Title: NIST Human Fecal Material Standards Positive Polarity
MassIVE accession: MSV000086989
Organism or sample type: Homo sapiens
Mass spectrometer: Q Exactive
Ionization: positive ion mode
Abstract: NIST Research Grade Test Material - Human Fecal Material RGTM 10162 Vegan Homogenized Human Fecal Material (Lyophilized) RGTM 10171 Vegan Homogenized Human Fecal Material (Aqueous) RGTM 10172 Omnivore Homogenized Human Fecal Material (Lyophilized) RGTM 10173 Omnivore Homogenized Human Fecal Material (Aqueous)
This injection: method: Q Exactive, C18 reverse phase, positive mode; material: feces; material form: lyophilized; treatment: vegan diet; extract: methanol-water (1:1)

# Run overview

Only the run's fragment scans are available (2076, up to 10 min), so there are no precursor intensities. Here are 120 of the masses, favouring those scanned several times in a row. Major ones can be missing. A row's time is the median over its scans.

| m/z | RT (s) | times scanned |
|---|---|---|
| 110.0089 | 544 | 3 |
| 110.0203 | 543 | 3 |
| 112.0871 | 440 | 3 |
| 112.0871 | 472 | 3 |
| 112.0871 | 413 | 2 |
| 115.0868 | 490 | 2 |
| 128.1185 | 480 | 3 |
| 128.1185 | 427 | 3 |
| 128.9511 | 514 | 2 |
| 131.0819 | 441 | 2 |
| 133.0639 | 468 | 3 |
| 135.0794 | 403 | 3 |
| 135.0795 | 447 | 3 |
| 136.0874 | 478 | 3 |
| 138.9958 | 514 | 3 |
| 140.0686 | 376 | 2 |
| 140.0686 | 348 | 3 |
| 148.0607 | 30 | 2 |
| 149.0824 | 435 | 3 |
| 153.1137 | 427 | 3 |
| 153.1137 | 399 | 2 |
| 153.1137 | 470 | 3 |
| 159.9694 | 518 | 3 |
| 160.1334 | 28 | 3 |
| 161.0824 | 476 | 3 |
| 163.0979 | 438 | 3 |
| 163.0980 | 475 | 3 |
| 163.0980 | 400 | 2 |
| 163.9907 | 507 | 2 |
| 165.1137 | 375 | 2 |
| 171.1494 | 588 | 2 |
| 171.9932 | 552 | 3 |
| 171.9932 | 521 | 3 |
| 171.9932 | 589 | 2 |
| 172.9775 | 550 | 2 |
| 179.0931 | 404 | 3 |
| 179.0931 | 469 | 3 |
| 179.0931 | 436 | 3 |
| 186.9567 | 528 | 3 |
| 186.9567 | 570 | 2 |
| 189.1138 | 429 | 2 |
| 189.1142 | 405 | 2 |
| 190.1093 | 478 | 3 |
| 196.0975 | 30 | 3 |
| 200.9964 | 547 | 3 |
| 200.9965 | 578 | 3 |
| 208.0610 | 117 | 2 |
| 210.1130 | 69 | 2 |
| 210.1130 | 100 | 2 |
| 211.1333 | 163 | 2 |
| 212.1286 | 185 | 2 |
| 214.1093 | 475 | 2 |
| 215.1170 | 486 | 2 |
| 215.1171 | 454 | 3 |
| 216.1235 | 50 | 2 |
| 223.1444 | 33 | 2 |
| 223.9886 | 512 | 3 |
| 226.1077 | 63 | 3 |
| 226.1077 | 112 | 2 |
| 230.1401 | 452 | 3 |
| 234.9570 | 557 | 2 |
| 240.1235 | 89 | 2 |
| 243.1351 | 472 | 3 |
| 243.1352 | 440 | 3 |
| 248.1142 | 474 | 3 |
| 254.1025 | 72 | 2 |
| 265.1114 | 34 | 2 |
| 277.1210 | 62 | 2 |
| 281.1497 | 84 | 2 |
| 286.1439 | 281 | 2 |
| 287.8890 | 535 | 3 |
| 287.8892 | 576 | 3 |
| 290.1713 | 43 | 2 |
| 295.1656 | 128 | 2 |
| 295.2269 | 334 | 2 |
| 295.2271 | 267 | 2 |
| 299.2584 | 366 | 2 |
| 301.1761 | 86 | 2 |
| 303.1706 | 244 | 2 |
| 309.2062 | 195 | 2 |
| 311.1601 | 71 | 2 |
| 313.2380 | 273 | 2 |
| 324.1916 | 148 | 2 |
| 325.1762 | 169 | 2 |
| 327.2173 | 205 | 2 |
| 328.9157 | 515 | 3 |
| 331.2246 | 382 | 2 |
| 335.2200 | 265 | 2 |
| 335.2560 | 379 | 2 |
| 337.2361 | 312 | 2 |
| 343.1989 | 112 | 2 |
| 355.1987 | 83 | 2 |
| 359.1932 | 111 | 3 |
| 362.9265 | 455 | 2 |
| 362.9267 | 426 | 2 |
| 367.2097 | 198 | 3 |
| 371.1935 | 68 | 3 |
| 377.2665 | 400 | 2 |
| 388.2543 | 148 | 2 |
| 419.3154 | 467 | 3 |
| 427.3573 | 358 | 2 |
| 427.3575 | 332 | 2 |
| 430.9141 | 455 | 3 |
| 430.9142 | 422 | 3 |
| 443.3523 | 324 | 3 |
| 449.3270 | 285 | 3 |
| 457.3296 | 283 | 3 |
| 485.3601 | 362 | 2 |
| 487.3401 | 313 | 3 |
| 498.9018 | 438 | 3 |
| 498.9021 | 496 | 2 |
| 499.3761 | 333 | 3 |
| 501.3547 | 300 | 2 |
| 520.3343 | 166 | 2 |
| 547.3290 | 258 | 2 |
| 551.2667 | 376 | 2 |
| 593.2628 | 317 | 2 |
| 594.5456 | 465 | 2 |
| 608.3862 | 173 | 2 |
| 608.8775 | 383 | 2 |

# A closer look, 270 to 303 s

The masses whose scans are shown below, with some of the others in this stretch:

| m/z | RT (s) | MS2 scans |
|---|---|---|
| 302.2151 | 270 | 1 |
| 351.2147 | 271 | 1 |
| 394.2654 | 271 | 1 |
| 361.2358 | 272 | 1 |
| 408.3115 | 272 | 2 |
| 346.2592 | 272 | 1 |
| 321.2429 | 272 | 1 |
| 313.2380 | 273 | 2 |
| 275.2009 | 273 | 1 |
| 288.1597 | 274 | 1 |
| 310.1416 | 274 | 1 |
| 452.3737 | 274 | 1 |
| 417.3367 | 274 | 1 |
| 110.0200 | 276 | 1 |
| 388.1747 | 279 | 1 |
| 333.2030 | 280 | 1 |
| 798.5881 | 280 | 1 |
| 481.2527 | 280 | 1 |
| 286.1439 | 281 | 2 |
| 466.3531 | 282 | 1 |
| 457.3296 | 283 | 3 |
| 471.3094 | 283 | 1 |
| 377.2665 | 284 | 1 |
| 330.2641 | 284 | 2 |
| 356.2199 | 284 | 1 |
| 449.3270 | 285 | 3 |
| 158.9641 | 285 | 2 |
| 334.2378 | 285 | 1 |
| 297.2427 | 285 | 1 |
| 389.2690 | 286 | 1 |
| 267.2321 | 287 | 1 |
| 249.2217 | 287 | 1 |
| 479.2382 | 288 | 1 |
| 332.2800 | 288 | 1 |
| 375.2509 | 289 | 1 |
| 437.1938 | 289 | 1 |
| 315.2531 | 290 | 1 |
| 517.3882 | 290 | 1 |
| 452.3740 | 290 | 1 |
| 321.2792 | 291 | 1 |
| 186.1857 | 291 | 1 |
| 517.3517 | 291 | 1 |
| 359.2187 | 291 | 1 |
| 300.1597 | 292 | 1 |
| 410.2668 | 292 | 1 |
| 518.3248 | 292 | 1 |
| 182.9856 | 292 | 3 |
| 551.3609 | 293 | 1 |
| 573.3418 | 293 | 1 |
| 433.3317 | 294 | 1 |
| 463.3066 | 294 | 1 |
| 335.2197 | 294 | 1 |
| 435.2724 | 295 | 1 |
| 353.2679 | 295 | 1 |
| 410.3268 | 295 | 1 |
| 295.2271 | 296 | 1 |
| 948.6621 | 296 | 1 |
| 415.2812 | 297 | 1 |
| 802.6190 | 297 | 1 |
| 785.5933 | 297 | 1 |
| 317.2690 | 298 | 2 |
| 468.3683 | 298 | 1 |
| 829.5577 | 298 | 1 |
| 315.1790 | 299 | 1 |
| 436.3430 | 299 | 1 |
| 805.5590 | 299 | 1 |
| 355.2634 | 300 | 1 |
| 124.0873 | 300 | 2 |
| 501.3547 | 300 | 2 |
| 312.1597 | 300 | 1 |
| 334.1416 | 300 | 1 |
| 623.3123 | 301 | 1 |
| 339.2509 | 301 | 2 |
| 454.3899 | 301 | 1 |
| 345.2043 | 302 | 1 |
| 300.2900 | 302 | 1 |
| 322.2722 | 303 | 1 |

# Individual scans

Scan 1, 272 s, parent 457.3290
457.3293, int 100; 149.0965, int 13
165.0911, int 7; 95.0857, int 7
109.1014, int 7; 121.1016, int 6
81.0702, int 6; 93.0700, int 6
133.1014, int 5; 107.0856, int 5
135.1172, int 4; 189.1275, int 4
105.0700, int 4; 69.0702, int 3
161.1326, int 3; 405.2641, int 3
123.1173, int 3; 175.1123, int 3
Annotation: Tentative composition C27H46NaO4+. This ion alone may not settle the call. Estimated probability 0.61.
Peak formulas, by exact mass:
- 69.0702: C5H9+
- 81.0702: C6H9+
- 93.0700: C7H9+
- 95.0857: C7H11+
- 105.0700: C8H9+
- 107.0856: C8H11+
- 109.1014: C8H13+
- 121.1016: C9H13+
- 123.1173: C9H15+
- 133.1014: C10H13+
- 135.1172: C10H15+
- 149.0965: C10H13O+
- 161.1326: C12H17+
- 165.0911: C10H13O2+
- 175.1123: C12H15O+
- 189.1275: C13H17O+
- 457.3293: C27H46NaO4+ (precursor)

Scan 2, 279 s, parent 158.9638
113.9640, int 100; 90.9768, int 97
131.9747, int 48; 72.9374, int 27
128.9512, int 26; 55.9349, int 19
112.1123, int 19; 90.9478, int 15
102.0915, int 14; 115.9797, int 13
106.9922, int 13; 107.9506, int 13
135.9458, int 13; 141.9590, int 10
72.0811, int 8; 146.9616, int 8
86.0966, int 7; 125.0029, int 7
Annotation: Likely salt cluster ion. Estimated probability 0.80.

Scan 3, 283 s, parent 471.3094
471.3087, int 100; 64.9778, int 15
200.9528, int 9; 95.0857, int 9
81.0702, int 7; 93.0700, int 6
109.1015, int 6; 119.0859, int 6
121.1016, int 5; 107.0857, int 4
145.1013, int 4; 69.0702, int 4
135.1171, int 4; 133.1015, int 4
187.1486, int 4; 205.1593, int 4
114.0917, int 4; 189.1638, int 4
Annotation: Likely formula C27H44O5 ([M+Na]+, ion C27H44NaO5+). Estimated probability 0.81. Likely class: Steroids and steroid derivatives. This ion alone may not settle the call.
Peak formulas, by exact mass:
- 69.0702: C5H9+
- 81.0702: C6H9+
- 93.0700: C7H9+
- 95.0857: C7H11+
- 107.0857: C8H11+
- 109.1015: C8H13+
- 119.0859: C9H11+
- 121.1016: C9H13+
- 133.1015: C10H13+
- 135.1171: C10H15+
- 145.1013: C11H13+
- 187.1486: C14H19+
- 189.1638: C14H21+
- 205.1593: C14H21O+
- 471.3087: C27H44NaO5+ (precursor)

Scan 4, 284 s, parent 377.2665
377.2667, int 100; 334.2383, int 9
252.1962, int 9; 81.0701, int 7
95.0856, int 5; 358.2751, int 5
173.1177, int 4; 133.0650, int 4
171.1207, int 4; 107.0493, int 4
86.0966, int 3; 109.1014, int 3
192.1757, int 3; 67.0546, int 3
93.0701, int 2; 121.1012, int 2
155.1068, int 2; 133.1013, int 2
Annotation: Small ions: 173.1177 C9H17O3+, 155.1068 C9H15O2+, 133.1013 C10H13+, 121.1012 C9H13+, 109.1014 C8H13+, 107.0493 C7H7O+, 95.0856 C7H11+, 93.0701 C7H9+, 86.0966 C5H12N+, 81.0701 C6H9+, 67.0546 C5H7+. Often a marker: 86.0966 (leucine or isoleucine immonium); isomers are possible. Formula: undetermined. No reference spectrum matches.

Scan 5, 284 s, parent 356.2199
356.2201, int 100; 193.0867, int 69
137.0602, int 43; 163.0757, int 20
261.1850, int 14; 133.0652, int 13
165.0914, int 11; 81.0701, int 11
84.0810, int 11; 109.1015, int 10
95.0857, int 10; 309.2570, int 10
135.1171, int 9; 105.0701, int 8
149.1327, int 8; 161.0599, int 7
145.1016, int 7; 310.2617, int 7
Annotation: Ion formula C20H31NNaO3+; adduct and structure open. This ion alone may not settle the call. Estimated probability 0.98.
Peak formulas, by exact mass:
- 81.0701: C6H9+
- 84.0810: C5H10N+
- 95.0857: C7H11+
- 105.0701: C8H9+
- 109.1015: C8H13+
- 133.0652: C9H9O+
- 135.1171: C10H15+
- 137.0602: C8H9O2+
- 145.1016: C11H13+
- 149.1327: C11H17+
- 161.0599: C10H9O2+ (C10H22NNaO lost)
- 163.0757: C10H11O2+ (C10H20NNaO lost)
- 165.0914: C10H13O2+ (C10H18NNaO lost)
- 193.0867: C11H13O3+ (C9H18NNa lost)
- 261.1850: C17H25O2+ (C3H6NNaO lost)
- 356.2201: C20H31NNaO3+ (precursor)

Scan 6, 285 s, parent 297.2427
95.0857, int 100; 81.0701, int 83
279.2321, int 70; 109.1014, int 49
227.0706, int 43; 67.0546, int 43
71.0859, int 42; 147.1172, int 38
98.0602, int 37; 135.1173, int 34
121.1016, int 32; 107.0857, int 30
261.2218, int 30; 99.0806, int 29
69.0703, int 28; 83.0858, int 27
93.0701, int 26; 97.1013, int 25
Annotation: Tentatively the lipid FA 18:1;O2 (C18H34O4, [M+H-H2O]+). Estimated probability 0.54.
Peak formulas, by exact mass:
- 67.0546: C5H7+
- 69.0703: C5H9+
- 71.0859: C5H11+
- 81.0701: C6H9+
- 83.0858: C6H11+
- 93.0701: C7H9+
- 95.0857: C7H11+
- 97.1013: C7H13+
- 99.0806: C6H11O+ (C12H22O2 lost)
- 107.0857: C8H11+ (C10H22O3 lost)
- 109.1014: C8H13+ (C10H20O3 lost)
- 121.1016: C9H13+ (C9H20O3 lost)
- 135.1173: C10H15+ (C8H18O3 lost)
- 147.1172: C11H15+
- 261.2218: C18H29O+ (2 H2O lost)
- 279.2321: C18H31O2+ (H2O lost)

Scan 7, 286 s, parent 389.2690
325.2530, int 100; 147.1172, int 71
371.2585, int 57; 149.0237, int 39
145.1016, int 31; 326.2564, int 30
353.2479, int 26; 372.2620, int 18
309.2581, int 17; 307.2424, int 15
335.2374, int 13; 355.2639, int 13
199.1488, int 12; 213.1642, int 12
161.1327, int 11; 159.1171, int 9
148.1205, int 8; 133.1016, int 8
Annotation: Ion formula C24H37O4+; adduct and structure open. Estimated probability 1.00. Likely class: Steroids and steroid derivatives.
Peak formulas, by exact mass:
- 133.1016: C10H13+
- 145.1016: C11H13+
- 147.1172: C11H15+
- 149.0237: C8H5O3+
- 159.1171: C12H15+
- 161.1327: C12H17+
- 199.1488: C15H19+ (C9H18O4 lost)
- 213.1642: C16H21+ (C8H16O4 lost)
- 307.2424: C23H31+
- 309.2581: C23H33+ (CH4O4 lost)
- 325.2530: C23H33O+ (CH2O2 + H2O lost)
- 335.2374: C24H31O+ (3 H2O lost)
- 353.2479: C24H33O2+ (2 H2O lost)
- 371.2585: C24H35O3+ (H2O lost)

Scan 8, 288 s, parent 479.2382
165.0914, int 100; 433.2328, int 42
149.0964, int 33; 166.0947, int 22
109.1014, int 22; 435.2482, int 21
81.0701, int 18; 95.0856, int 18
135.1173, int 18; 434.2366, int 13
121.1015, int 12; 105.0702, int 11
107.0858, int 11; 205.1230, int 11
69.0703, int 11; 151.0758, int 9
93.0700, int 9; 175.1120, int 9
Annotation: Mass differences fit CO2 to 435.2482, CH2O2 to 433.2328. Small ions: 165.0914 C10H13O2+, 151.0758 C9H11O2+, 149.0964 C10H13O+, 135.1173 C10H15+, 121.1015 C9H13+, 109.1014 C8H13+, 107.0858 C8H11+, 105.0702 C8H9+, 95.0856 C7H11+, 93.0700 C7H9+, 81.0701 C6H9+, 69.0703 C5H9+. Formula: undetermined. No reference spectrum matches.

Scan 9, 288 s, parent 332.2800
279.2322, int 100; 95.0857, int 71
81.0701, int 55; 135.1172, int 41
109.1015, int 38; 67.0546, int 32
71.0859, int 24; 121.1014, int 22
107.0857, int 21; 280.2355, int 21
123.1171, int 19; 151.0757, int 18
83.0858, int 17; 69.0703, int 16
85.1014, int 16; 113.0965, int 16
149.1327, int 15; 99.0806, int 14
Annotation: Comes out with scan 6, and together they fit one molecule, C18H34O4, as [M+H-H2O]+ there and [M+NH4]+ here. The ion is then C18H38NO4+.
Peak formulas, by exact mass:
- 67.0546: C5H7+
- 69.0703: C5H9+
- 71.0859: C5H11+
- 81.0701: C6H9+
- 83.0858: C6H11+
- 85.1014: C6H13+
- 95.0857: C7H11+
- 99.0806: C6H11O+
- 107.0857: C8H11+
- 109.1015: C8H13+
- 113.0965: C7H13O+
- 121.1014: C9H13+
- 123.1171: C9H15+
- 135.1172: C10H15+
- 149.1327: C11H17+
- 151.0757: C9H11O2+
- 279.2322: C18H31O2+ (2 H2O + NH3 lost)

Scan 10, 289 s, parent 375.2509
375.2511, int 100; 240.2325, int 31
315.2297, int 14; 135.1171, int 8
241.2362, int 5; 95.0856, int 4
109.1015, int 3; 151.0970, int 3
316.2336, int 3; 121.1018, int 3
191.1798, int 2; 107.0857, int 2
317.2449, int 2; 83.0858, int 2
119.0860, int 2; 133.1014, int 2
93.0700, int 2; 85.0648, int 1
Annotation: Tentative composition C21H36NaO4+.

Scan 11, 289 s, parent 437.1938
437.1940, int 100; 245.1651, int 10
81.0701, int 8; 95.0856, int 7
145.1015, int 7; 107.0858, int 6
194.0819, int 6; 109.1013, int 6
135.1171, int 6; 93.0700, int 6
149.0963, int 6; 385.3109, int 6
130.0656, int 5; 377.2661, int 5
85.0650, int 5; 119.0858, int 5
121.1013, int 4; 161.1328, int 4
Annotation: Tentative composition C24H30NaO6+. A better scan would help confirm this. Estimated probability 0.79.
Peak formulas, by exact mass:
- 81.0701: C6H9+
- 85.0650: C5H9O+
- 93.0700: C7H9+
- 95.0856: C7H11+
- 107.0858: C8H11+
- 109.1013: C8H13+
- 119.0858: C9H11+
- 121.1013: C9H13+
- 135.1171: C10H15+
- 145.1015: C11H13+
- 149.0963: C10H13O+
- 161.1328: C12H17+
- 437.1940: C24H30NaO6+ (precursor)

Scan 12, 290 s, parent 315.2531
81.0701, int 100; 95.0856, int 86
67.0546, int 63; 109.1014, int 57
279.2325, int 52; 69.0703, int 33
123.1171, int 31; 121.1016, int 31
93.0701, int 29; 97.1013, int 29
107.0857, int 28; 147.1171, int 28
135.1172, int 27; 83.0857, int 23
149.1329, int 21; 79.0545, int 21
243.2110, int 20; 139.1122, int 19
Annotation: Comes out with scan 6, and the two masses fit one molecule, C18H34O4, as [M+H-H2O]+ there and [M+H]+ here. Tentatively the lipid FA 18:1;O2 (C18H34O4, [M+H]+). Estimated probability 0.53.
Peak formulas, by exact mass:
- 67.0546: C5H7+
- 69.0703: C5H9+
- 79.0545: C6H7+
- 81.0701: C6H9+
- 83.0857: C6H11+
- 93.0701: C7H9+
- 95.0856: C7H11+
- 97.1013: C7H13+
- 107.0857: C8H11+
- 109.1014: C8H13+
- 121.1016: C9H13+
- 123.1171: C9H15+ (C9H20O4 lost)
- 135.1172: C10H15+
- 139.1122: C9H15O+ (C9H20O3 lost)
- 147.1171: C11H15+
- 149.1329: C11H17+
- 243.2110: C18H27+
- 279.2325: C18H31O2+ (2 H2O lost)

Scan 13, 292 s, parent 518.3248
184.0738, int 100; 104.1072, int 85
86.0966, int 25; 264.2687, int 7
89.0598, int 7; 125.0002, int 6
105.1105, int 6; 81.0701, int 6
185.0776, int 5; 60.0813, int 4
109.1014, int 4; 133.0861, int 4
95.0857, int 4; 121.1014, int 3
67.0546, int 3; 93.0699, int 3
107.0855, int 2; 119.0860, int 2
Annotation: LPC 18:3, C26H48NO7P, [M+H]+; lysophosphatidylcholine by its class-specific fragments.
Peak formulas, by exact mass:
- 60.0813: C3H10N+
- 81.0701: C6H9+
- 86.0966: C5H12N+
- 104.1072: C5H14NO+
- 125.0002: C2H6O4P+
- 184.0738: C5H15NO4P+
- 264.2687: C18H34N+

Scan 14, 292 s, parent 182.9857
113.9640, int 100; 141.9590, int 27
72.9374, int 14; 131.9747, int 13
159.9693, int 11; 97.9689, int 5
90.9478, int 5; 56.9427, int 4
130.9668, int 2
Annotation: Likely inorganic or metal-containing ion. Estimated probability 0.80.

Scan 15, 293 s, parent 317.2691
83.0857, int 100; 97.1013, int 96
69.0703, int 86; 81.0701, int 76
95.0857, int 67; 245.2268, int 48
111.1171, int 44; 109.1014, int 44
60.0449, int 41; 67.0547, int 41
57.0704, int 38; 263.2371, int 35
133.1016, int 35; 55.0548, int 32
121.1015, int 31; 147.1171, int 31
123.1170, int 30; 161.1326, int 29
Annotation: Likely 9,10-Dihydroxystearic acid, CCCCCCCCC(O)C(O)CCCCCCCC(=O)O or a close isomer (C18H36O4, [M+H]+). Estimated probability 0.83. Likely class: Fatty Acyls.
Peak formulas, by exact mass:
- 55.0548: C4H7+
- 57.0704: C4H9+
- 67.0547: C5H7+
- 69.0703: C5H9+
- 81.0701: C6H9+
- 83.0857: C6H11+
- 95.0857: C7H11+
- 97.1013: C7H13+
- 109.1014: C8H13+
- 111.1171: C8H15+
- 121.1015: C9H13+
- 123.1170: C9H15+
- 133.1016: C10H13+
- 147.1171: C11H15+
- 161.1326: C12H17+
- 245.2268: C18H29+
- 263.2371: C18H31O+ (3 H2O lost)

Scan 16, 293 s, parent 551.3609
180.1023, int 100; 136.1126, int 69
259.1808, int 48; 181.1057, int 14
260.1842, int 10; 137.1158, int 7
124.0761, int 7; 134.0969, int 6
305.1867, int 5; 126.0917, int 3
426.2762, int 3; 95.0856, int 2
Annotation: Small ions: 136.1126 C9H14N+, 134.0969 C9H12N+, 124.0761 C7H10NO+. Formula: undetermined. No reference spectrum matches.

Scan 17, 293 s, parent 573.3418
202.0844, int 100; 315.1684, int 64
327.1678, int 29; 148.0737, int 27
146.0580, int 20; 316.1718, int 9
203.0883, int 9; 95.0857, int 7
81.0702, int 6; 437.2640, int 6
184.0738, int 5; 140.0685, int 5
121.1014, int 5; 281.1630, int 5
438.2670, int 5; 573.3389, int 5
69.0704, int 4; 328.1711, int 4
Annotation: Small ions: 121.1014 C9H13+, 95.0857 C7H11+, 81.0702 C6H9+. Formula: undetermined. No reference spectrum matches.

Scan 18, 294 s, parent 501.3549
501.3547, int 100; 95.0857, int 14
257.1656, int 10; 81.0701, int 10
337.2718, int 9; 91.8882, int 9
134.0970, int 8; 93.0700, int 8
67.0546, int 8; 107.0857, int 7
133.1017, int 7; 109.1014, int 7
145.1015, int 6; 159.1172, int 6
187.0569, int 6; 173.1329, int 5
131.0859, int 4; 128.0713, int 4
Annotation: Small ions: 173.1329 C13H17+, 159.1172 C12H15+, 145.1015 C11H13+, 134.0970 C9H12N+, 133.1017 C10H13+, 131.0859 C10H11+, 128.0713 C6H10NO2+, 109.1014 C8H13+, 107.0857 C8H11+, 95.0857 C7H11+, 93.0700 C7H9+, 81.0701 C6H9+, 67.0546 C5H7+. Ranked ion formulas (unconfirmed): C26H49N2O7+, score 0.09. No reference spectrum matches.

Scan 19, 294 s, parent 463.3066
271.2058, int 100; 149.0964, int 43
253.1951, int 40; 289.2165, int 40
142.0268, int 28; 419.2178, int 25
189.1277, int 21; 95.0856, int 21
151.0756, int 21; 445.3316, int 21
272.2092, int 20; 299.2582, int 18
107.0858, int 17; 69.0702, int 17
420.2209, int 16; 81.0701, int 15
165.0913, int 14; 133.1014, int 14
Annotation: Likely formula C27H42O6 ([M+H]+, ion C27H43O6+). Estimated probability 0.90.
Peak formulas, by exact mass:
- 69.0702: C5H9+
- 81.0701: C6H9+
- 95.0856: C7H11+
- 107.0858: C8H11+
- 133.1014: C10H13+
- 142.0268: C6H6O4+•
- 149.0964: C10H13O+
- 151.0756: C9H11O2+
- 165.0913: C10H13O2+
- 189.1277: C13H17O+
- 253.1951: C19H25+
- 271.2058: C19H27O+ (C8H16O5 lost)
- 289.2165: C19H29O2+ (C8H14O4 lost)
- 299.2582: C18H35O3+ (C9H8O3 lost)

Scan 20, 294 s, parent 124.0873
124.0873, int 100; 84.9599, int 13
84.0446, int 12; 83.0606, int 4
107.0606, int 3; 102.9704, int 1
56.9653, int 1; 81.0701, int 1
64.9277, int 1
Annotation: Tentative composition C6H10N3+.

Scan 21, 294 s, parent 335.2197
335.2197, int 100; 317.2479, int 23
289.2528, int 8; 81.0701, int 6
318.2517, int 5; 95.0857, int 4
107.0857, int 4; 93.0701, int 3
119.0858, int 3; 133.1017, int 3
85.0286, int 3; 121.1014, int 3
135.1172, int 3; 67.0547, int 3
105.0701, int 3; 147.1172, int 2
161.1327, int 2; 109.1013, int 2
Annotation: Likely formula C18H32O4 ([M+Na]+, ion C18H32NaO4+). Estimated probability 0.72.
Peak formulas, by exact mass:
- 67.0547: C5H7+
- 81.0701: C6H9+
- 85.0286: C4H5O2+
- 93.0701: C7H9+
- 95.0857: C7H11+
- 105.0701: C8H9+
- 107.0857: C8H11+
- 109.1013: C8H13+
- 119.0858: C9H11+
- 121.1014: C9H13+
- 133.1017: C10H13+
- 135.1172: C10H15+
- 147.1172: C11H15+
- 161.1327: C12H17+
- 335.2197: C18H32NaO4+ (precursor)

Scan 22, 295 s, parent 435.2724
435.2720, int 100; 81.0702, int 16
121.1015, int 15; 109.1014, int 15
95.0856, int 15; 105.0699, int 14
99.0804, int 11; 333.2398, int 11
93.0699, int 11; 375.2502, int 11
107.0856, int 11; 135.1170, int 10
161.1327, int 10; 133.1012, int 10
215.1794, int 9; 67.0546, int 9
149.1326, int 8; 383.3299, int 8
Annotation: Likely formula C23H40O6 ([M+Na]+, ion C23H40NaO6+). A better scan would help confirm this. Estimated probability 0.91.
Peak formulas, by exact mass:
- 67.0546: C5H7+
- 81.0702: C6H9+
- 93.0699: C7H9+
- 95.0856: C7H11+
- 99.0804: C6H11O+
- 105.0699: C8H9+
- 107.0856: C8H11+
- 109.1014: C8H13+
- 121.1015: C9H13+
- 133.1012: C10H13+
- 135.1170: C10H15+
- 149.1326: C11H17+
- 161.1327: C12H17+
- 215.1794: C16H23+
- 333.2398: C19H34NaO3+ (C4H6O3 lost)
- 435.2720: C23H40NaO6+ (precursor)

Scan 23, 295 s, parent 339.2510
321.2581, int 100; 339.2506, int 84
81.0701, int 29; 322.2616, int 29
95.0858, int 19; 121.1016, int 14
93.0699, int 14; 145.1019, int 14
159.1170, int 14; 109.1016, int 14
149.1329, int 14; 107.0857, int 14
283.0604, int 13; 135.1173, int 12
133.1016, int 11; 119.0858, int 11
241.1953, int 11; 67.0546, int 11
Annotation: Elutes with scan 15, and together they fit one molecule, C18H36O4, as [M+H]+ there and [M+Na]+ here. So this ion is probably C18H36NaO4+.
Peak formulas, by exact mass:
- 67.0546: C5H7+
- 81.0701: C6H9+
- 93.0699: C7H9+
- 95.0858: C7H11+
- 107.0857: C8H11+
- 109.1016: C8H13+
- 119.0858: C9H11+
- 121.1016: C9H13+
- 133.1016: C10H13+
- 135.1173: C10H15+
- 145.1019: C11H13+
- 149.1329: C11H17+
- 159.1170: C12H15+
- 339.2506: C18H36NaO4+ (precursor)

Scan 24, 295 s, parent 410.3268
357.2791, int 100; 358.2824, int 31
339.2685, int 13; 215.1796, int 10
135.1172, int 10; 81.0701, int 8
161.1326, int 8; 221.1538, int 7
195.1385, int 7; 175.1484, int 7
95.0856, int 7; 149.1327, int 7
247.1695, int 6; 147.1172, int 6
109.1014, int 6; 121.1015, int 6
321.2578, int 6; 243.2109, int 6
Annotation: [M+NH4]+ of Deoxycholic acid (C24H40O4); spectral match. CC(CCC(=O)O)C1CCC2C3CCC4CC(O)CCC4(C)C3CC(O)C12C Alternative with the same formula: ChenoDeoxyCholic acid (CC(CCC(=O)O)C1CCC2C3C(O)CC4CC(O)CCC4(C)C3CCC12C).
Peak formulas, by exact mass:
- 81.0701: C6H9+
- 95.0856: C7H11+
- 109.1014: C8H13+
- 121.1015: C9H13+
- 135.1172: C10H15+
- 147.1172: C11H15+
- 149.1327: C11H17+
- 161.1326: C12H17+
- 175.1484: C13H19+
- 195.1385: C12H19O2+
- 215.1796: C16H23+
- 221.1538: C14H21O2+ (C10H23NO2 lost)
- 321.2578: C24H33+
- 339.2685: C24H35O+
- 357.2791: C24H37O2+ (2 H2O + NH3 lost)

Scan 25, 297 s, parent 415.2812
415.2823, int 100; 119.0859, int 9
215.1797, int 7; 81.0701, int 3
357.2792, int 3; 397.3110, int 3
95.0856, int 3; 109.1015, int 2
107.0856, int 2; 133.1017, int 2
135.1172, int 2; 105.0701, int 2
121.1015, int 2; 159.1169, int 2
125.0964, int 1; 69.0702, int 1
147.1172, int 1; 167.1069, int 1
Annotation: Elutes with scan 24, and together they fit one molecule, C24H40O4, as [M+NH4]+ there and [M+Na]+ here. The ion is then C24H40NaO4+.
Peak formulas, by exact mass:
- 69.0702: C5H9+
- 81.0701: C6H9+
- 95.0856: C7H11+
- 105.0701: C8H9+
- 107.0856: C8H11+
- 109.1015: C8H13+
- 119.0859: C9H11+
- 121.1015: C9H13+
- 125.0964: C8H13O+
- 133.1017: C10H13+
- 135.1172: C10H15+
- 147.1172: C11H15+
- 159.1169: C12H15+
- 167.1069: C10H15O2+
- 215.1797: C16H23+
- 357.2792: C24H37O2+
- 415.2823: C24H40NaO4+ (precursor)
Possible structures for C24H40O4 [M+Na]+ (probability):
- 10% Deoxycholic acid, CC(CCC(=O)O)C1CCC2C3CCC4CC(O)CCC4(C)C3CC(O)C12C
- 10% ChenoDeoxyCholic acid, CC(CCC(=O)O)C1CCC2C3C(O)CC4CC(O)CCC4(C)C3CCC12C
- 5% Hyodeoxycholic acid, CC(CCC(=O)O)C1CCC2C3CC(O)C4CC(O)CCC4(C)C3CCC12C
- 4% CC(CCC(=O)O)C1CCC2C3CCC4CC(O)CCC4(C)C3C(O)CC12C
- 3% Isodeoxycholic acid, CC(CCC(=O)O)C1CCC2C3C(O)CC4CCCCC4(C)C3CC(O)C12C
- 68% not listed

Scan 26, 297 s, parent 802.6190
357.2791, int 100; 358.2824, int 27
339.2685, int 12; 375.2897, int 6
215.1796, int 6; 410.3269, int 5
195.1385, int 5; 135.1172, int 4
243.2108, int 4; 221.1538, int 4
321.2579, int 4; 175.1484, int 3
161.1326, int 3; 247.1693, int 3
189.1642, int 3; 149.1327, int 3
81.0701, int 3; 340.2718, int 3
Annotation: Elutes with scan 24, and the two masses fit one molecule, C24H40O4, as [M+NH4]+ there and [2M+NH4]+ here. So this ion is probably C48H84NO8+.
Peak formulas, by exact mass:
- 135.1172: C10H15+
- 195.1385: C12H19O2+
- 215.1796: C16H23+
- 339.2685: C24H35O+
- 357.2791: C24H37O2+
- 375.2897: C24H39O3+
- 410.3269: C24H44NO4+

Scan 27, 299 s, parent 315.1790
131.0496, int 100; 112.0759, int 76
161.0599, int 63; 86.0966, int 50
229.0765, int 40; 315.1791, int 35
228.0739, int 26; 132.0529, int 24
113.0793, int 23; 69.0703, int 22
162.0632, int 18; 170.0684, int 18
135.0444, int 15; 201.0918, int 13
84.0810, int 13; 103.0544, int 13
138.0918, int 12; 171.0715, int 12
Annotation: Tentative composition C19H24NO3+. The selected precursor is its M+1 isotope peak. Estimated probability 0.51.

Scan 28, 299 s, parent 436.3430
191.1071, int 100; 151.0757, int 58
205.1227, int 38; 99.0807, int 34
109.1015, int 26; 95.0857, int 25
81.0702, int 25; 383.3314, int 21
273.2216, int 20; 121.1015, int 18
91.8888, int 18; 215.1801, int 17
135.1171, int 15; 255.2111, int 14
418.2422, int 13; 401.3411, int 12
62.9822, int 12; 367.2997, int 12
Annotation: Likely formula C26H42O4 ([M+NH4]+, ion C26H46NO4+). Estimated probability 0.71.
Peak formulas, by exact mass:
- 81.0702: C6H9+
- 95.0857: C7H11+
- 99.0807: C6H11O+
- 109.1015: C8H13+
- 121.1015: C9H13+
- 135.1171: C10H15+
- 151.0757: C9H11O2+
- 191.1071: C12H15O2+
- 205.1227: C13H17O2+
- 215.1801: C16H23+
- 273.2216: C19H29O+ (C7H17NO3 lost)

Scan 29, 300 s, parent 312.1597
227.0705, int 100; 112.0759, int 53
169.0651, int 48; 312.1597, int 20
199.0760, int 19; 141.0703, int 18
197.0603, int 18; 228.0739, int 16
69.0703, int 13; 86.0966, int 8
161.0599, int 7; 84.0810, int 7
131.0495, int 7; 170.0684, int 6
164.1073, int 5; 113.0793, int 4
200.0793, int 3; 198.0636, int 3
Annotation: Ion formula C19H22NO3+; adduct and structure open. Estimated probability 1.00. Likely class: Benzodioxoles.
Peak formulas, by exact mass:
- 69.0703: C5H9+
- 84.0810: C5H10N+
- 86.0966: C5H12N+
- 112.0759: C6H10NO+
- 131.0495: C9H7O+ (C10H15NO2 lost)
- 141.0703: C11H9+ (C8H13NO3 lost)
- 161.0599: C10H9O2+ (C9H13NO lost)
- 164.1073: C10H14NO+ (C9H8O2 lost)
- 169.0651: C12H9O+ (C7H13NO2 lost)
- 197.0603: C13H9O2+ (C6H13NO lost)
- 199.0760: C13H11O2+ (C6H11NO lost)
- 227.0705: C14H11O3+ (C5H11N lost)
- 312.1597: C19H22NO3+ (precursor)

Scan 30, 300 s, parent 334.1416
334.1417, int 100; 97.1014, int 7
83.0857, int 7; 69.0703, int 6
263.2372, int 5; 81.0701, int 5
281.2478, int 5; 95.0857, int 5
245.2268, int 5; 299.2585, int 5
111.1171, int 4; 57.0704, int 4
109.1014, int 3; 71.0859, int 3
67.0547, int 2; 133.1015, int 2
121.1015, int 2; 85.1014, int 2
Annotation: Small ions: 133.1015 C10H13+, 121.1015 C9H13+, 111.1171 C8H15+, 109.1014 C8H13+, 97.1014 C7H13+, 95.0857 C7H11+, 85.1014 C6H13+, 83.0857 C6H11+, 81.0701 C6H9+, 71.0859 C5H11+, 69.0703 C5H9+, 67.0547 C5H7+, 57.0704 C4H9+. Formula: undetermined. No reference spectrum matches.

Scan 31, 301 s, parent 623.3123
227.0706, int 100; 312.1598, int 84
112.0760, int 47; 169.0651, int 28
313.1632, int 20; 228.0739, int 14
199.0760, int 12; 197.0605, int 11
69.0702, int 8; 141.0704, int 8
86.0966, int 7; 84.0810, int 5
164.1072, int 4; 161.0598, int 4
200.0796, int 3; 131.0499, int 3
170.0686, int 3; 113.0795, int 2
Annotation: Ion formula C38H43N2O6+; adduct and structure open. Estimated probability 0.99.
Peak formulas, by exact mass:
- 69.0702: C5H9+
- 84.0810: C5H10N+
- 86.0966: C5H12N+
- 112.0760: C6H10NO+
- 141.0704: C11H9+
- 164.1072: C10H14NO+
- 169.0651: C12H9O+
- 197.0605: C13H9O2+
- 199.0760: C13H11O2+
- 227.0706: C14H11O3+
- 312.1598: C19H22NO3+

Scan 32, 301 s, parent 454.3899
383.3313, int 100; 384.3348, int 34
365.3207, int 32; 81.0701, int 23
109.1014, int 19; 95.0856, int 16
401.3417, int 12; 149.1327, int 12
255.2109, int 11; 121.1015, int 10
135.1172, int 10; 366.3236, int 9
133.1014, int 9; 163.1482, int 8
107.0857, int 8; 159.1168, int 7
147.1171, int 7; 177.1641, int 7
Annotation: Likely formula C27H48O4 ([M+NH4]+, ion C27H52NO4+). Estimated probability 0.98. Likely class: Steroids and steroid derivatives.
Peak formulas, by exact mass:
- 81.0701: C6H9+
- 95.0856: C7H11+
- 107.0857: C8H11+
- 109.1014: C8H13+
- 121.1015: C9H13+
- 133.1014: C10H13+
- 135.1172: C10H15+
- 147.1171: C11H15+
- 149.1327: C11H17+
- 159.1168: C12H15+
- 163.1482: C12H19+
- 177.1641: C13H21+
- 365.3207: C27H41+
- 383.3313: C27H43O+
- 401.3417: C27H45O2+ (2 H2O + NH3 lost)
Possible structures for C27H48O4 [M+NH4]+ (probability):
- 11% Cholestane-3,7,12,25-tetrol, CC(CCCC(C)(C)O)C1CCC2C3C(O)CC4CC(O)CCC4(C)C3CC(O)C12C
- 8% 5beta-cholestane-3alpha,7alpha,12alpha,26-tetrol, CC(CO)CCCC(C)C1CCC2C3C(O)CC4CC(O)CCC4(C)C3CC(O)C12C
- 5% 5beta-cholestane-3alpha,7alpha,12alpha,24-tetrol, CC(C)C(O)CCC(C)C1CCC2C3C(O)CC4CC(O)CCC4(C)C3CC(O)C12C
- 3% 5beta-Cholestane-3alpha,7alpha,12alpha,23-tetrol, CC(C)CC(O)CC(C)C1CCC2C3C(O)CC4CC(O)CCC4(C)C3CC(O)C12C
- 73% not listed

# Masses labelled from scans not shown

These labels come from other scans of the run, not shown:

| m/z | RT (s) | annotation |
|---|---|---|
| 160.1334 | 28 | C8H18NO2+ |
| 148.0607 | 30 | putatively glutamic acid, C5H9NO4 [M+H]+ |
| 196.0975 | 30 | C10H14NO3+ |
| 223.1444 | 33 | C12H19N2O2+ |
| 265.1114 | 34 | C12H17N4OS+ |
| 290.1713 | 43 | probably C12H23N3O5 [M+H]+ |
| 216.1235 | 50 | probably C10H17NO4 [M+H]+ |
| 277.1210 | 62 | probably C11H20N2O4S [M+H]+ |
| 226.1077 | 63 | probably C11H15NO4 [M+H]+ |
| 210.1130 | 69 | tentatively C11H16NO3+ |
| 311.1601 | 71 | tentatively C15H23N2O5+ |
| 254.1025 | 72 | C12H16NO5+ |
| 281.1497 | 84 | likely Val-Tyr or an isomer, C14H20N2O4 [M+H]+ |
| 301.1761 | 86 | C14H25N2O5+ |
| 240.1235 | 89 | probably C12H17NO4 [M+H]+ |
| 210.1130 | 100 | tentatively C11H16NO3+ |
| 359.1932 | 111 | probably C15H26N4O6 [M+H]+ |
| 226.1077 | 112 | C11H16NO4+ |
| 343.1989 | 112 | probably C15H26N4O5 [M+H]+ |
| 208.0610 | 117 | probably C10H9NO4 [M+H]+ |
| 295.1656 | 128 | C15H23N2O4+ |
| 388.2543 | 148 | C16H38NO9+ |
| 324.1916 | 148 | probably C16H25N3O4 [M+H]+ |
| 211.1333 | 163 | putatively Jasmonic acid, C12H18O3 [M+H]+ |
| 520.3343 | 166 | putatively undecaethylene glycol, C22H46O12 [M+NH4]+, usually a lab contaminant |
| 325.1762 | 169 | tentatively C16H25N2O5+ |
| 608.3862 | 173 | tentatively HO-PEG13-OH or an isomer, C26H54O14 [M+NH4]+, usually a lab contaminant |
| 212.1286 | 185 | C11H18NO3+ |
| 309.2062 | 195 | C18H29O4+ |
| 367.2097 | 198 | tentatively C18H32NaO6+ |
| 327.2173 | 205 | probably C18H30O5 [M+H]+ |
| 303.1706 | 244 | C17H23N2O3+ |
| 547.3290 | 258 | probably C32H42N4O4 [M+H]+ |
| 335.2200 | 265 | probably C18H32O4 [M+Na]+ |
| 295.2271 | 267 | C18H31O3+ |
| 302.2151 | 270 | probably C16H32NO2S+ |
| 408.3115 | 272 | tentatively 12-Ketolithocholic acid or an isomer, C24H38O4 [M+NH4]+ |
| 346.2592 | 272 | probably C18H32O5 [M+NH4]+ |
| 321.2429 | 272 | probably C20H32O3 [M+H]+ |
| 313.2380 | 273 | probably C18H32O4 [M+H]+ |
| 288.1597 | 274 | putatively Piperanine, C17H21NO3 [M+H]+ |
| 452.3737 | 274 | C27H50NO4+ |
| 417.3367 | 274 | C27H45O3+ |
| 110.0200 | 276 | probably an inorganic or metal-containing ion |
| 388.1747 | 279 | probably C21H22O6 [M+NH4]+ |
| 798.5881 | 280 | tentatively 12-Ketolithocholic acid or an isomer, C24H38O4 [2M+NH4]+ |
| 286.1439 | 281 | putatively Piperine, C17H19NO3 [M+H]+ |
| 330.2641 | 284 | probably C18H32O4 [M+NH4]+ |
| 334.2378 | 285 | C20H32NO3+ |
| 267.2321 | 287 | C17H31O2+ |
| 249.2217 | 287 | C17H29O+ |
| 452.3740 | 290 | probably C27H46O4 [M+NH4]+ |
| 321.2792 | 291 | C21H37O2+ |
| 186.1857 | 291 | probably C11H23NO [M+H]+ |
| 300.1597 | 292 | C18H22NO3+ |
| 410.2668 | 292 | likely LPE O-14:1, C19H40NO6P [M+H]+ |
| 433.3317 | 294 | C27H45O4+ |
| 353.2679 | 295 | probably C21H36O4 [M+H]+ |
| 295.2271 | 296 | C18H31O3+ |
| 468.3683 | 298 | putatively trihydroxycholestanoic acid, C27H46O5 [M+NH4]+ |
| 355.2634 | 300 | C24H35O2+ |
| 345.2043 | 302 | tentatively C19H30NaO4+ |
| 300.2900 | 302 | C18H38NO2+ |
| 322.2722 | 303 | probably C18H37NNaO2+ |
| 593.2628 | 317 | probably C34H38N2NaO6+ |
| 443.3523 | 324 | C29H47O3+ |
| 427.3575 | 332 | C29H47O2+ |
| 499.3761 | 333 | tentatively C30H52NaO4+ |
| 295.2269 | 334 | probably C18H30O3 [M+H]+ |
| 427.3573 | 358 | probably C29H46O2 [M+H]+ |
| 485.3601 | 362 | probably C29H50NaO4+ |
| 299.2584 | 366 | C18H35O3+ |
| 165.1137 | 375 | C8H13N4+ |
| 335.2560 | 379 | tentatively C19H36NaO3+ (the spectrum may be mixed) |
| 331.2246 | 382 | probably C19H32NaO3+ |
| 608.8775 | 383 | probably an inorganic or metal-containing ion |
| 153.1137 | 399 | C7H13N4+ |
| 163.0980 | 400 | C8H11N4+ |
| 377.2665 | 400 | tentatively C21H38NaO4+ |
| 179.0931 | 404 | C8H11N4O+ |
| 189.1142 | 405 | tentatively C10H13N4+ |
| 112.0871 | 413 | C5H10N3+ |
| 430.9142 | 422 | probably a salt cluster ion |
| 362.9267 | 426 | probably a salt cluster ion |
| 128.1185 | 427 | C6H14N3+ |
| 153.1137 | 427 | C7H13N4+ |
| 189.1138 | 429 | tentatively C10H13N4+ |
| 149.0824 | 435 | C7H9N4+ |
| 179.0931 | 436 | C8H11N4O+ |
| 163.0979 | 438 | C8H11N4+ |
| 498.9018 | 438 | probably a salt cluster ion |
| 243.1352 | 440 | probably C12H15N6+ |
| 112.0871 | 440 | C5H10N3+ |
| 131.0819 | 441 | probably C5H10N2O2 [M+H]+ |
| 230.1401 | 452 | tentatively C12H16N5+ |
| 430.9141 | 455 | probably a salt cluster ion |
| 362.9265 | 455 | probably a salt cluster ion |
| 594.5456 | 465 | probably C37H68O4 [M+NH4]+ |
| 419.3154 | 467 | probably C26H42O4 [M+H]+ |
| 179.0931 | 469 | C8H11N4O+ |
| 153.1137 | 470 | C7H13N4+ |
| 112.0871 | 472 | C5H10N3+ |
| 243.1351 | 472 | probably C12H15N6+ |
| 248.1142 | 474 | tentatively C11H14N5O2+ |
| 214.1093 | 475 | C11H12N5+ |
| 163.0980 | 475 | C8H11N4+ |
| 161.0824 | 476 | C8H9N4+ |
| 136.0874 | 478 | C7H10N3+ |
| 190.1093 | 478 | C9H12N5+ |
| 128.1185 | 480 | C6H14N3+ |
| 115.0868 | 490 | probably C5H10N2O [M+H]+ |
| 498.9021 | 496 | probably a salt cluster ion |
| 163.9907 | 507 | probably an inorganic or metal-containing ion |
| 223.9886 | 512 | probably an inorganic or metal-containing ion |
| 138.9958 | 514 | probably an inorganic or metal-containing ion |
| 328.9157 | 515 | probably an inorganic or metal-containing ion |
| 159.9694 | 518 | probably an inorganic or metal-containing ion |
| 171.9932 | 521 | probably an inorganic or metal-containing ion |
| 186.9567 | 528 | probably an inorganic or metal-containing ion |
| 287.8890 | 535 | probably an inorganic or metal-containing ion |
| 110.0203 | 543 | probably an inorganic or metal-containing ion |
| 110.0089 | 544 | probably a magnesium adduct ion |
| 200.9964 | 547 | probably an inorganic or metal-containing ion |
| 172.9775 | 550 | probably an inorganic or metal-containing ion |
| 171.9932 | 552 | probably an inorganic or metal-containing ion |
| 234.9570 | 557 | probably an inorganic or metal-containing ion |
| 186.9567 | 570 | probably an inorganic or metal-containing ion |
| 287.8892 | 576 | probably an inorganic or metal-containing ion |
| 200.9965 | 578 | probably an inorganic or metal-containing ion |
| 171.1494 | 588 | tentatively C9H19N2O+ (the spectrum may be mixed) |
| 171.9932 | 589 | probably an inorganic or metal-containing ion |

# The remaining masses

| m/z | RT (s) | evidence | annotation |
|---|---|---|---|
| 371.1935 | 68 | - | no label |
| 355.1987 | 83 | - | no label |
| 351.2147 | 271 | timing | probably [M+Na]+ of the molecule that gives 346.2592 (C18H32O5) |
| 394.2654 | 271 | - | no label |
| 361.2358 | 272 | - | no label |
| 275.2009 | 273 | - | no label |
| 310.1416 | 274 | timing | probably [M+Na]+ of the molecule that gives 288.1597 (putatively Piperanine) |
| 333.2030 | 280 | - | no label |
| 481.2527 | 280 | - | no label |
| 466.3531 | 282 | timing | probably [M+NH4]+ of the molecule that gives 471.3094 (C27H44O5) |
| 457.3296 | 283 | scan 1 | tentatively C27H46NaO4+ |
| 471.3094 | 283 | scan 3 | probably C27H44O5 [M+Na]+ |
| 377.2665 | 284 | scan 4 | no label |
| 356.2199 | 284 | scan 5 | probably C20H31NNaO3+ |
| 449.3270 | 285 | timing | probably [M+H]+ of the molecule that gives 471.3094 (C27H44O5) |
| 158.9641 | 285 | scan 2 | probably a salt cluster ion |
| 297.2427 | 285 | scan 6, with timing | probably [M+H-H2O]+ of the molecule that gives 315.2531 (tentatively FA 18:1;O2) |
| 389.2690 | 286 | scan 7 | C24H37O4+ |
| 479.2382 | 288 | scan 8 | no label |
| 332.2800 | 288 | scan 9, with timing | probably [M+NH4]+ of the molecule that gives 315.2531 (tentatively FA 18:1;O2) |
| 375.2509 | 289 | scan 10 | tentatively C21H36NaO4+ |
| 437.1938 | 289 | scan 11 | tentatively C24H30NaO6+ |
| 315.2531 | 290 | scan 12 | tentatively FA 18:1;O2, C18H34O4 [M+H]+ |
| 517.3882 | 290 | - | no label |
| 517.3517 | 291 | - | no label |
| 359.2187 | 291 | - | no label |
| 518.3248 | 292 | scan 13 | LPC 18:3, C26H48NO7P [M+H]+ |
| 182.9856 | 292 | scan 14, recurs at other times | probably an inorganic or metal-containing ion (perhaps background, or a peak's tail) |
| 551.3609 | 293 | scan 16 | no label |
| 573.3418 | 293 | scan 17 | no label |
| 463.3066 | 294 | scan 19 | probably C27H42O6 [M+H]+ |
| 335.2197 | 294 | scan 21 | probably C18H32O4 [M+Na]+ |
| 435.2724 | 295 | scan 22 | probably C23H40O6 [M+Na]+ |
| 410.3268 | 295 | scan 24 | putatively Deoxycholic acid or an isomer, C24H40O4 [M+NH4]+ |
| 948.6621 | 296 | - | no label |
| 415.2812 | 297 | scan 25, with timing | probably [M+Na]+ of the molecule that gives 410.3268 (putatively Deoxycholic acid or an isomer) |
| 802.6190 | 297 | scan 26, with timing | probably [2M+NH4]+ of the molecule that gives 410.3268 (putatively Deoxycholic acid or an isomer) |
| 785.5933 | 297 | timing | probably [2M+H]+ of the molecule that gives 410.3268 (putatively Deoxycholic acid or an isomer) |
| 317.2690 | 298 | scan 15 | likely 9,10-Dihydroxystearic acid or an isomer, C18H36O4 [M+H]+ |
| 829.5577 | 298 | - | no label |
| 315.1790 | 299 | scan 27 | perhaps an isotope peak of C19H24NO3+ |
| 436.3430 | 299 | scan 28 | probably C26H42O4 [M+NH4]+ |
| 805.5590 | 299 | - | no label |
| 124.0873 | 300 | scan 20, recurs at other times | tentatively C6H10N3+ (perhaps background, or a peak's tail) |
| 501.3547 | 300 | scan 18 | no label |
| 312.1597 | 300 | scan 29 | C19H22NO3+ |
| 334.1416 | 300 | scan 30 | no label |
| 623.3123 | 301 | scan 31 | C38H43N2O6+ |
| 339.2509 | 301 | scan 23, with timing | probably [M+Na]+ of the molecule that gives 317.2690 (likely 9,10-Dihydroxystearic acid or an isomer) |
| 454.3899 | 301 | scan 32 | probably C27H48O4 [M+NH4]+ |
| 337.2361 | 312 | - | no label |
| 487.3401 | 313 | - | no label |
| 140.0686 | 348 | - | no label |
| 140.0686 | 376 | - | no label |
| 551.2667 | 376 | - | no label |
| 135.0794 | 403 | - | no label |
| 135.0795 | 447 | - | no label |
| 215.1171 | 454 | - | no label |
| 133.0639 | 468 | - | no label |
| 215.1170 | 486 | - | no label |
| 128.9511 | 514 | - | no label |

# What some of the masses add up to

- At 272 s, 2 masses probably come from one molecule, C18H32O5: 346.2592 [M+NH4]+ and 351.2147 [M+Na]+.
- At 274 s, 2 masses probably come from one molecule, putatively Piperanine (C17H21NO3): 288.1597 [M+H]+ and 310.1416 [M+Na]+.
- At 283 s, 3 masses probably come from one molecule, C27H44O5: 471.3094 [M+Na]+, 449.3270 [M+H]+ and 466.3531 [M+NH4]+.
- At 290 s, 3 masses probably come from one molecule, tentatively FA 18:1;O2 (C18H34O4): 315.2531 [M+H]+, 332.2800 [M+NH4]+ and 297.2427 [M+H-H2O]+.
- At 295 s, 4 masses probably come from one molecule, putatively Deoxycholic acid or an isomer (C24H40O4): 410.3268 [M+NH4]+, 415.2812 [M+Na]+, 785.5933 [2M+H]+ and 802.6190 [2M+NH4]+.
- At 298 s, 2 masses probably come from one molecule, likely 9,10-Dihydroxystearic acid or an isomer (C18H36O4): 317.2690 [M+H]+ and 339.2509 [M+Na]+.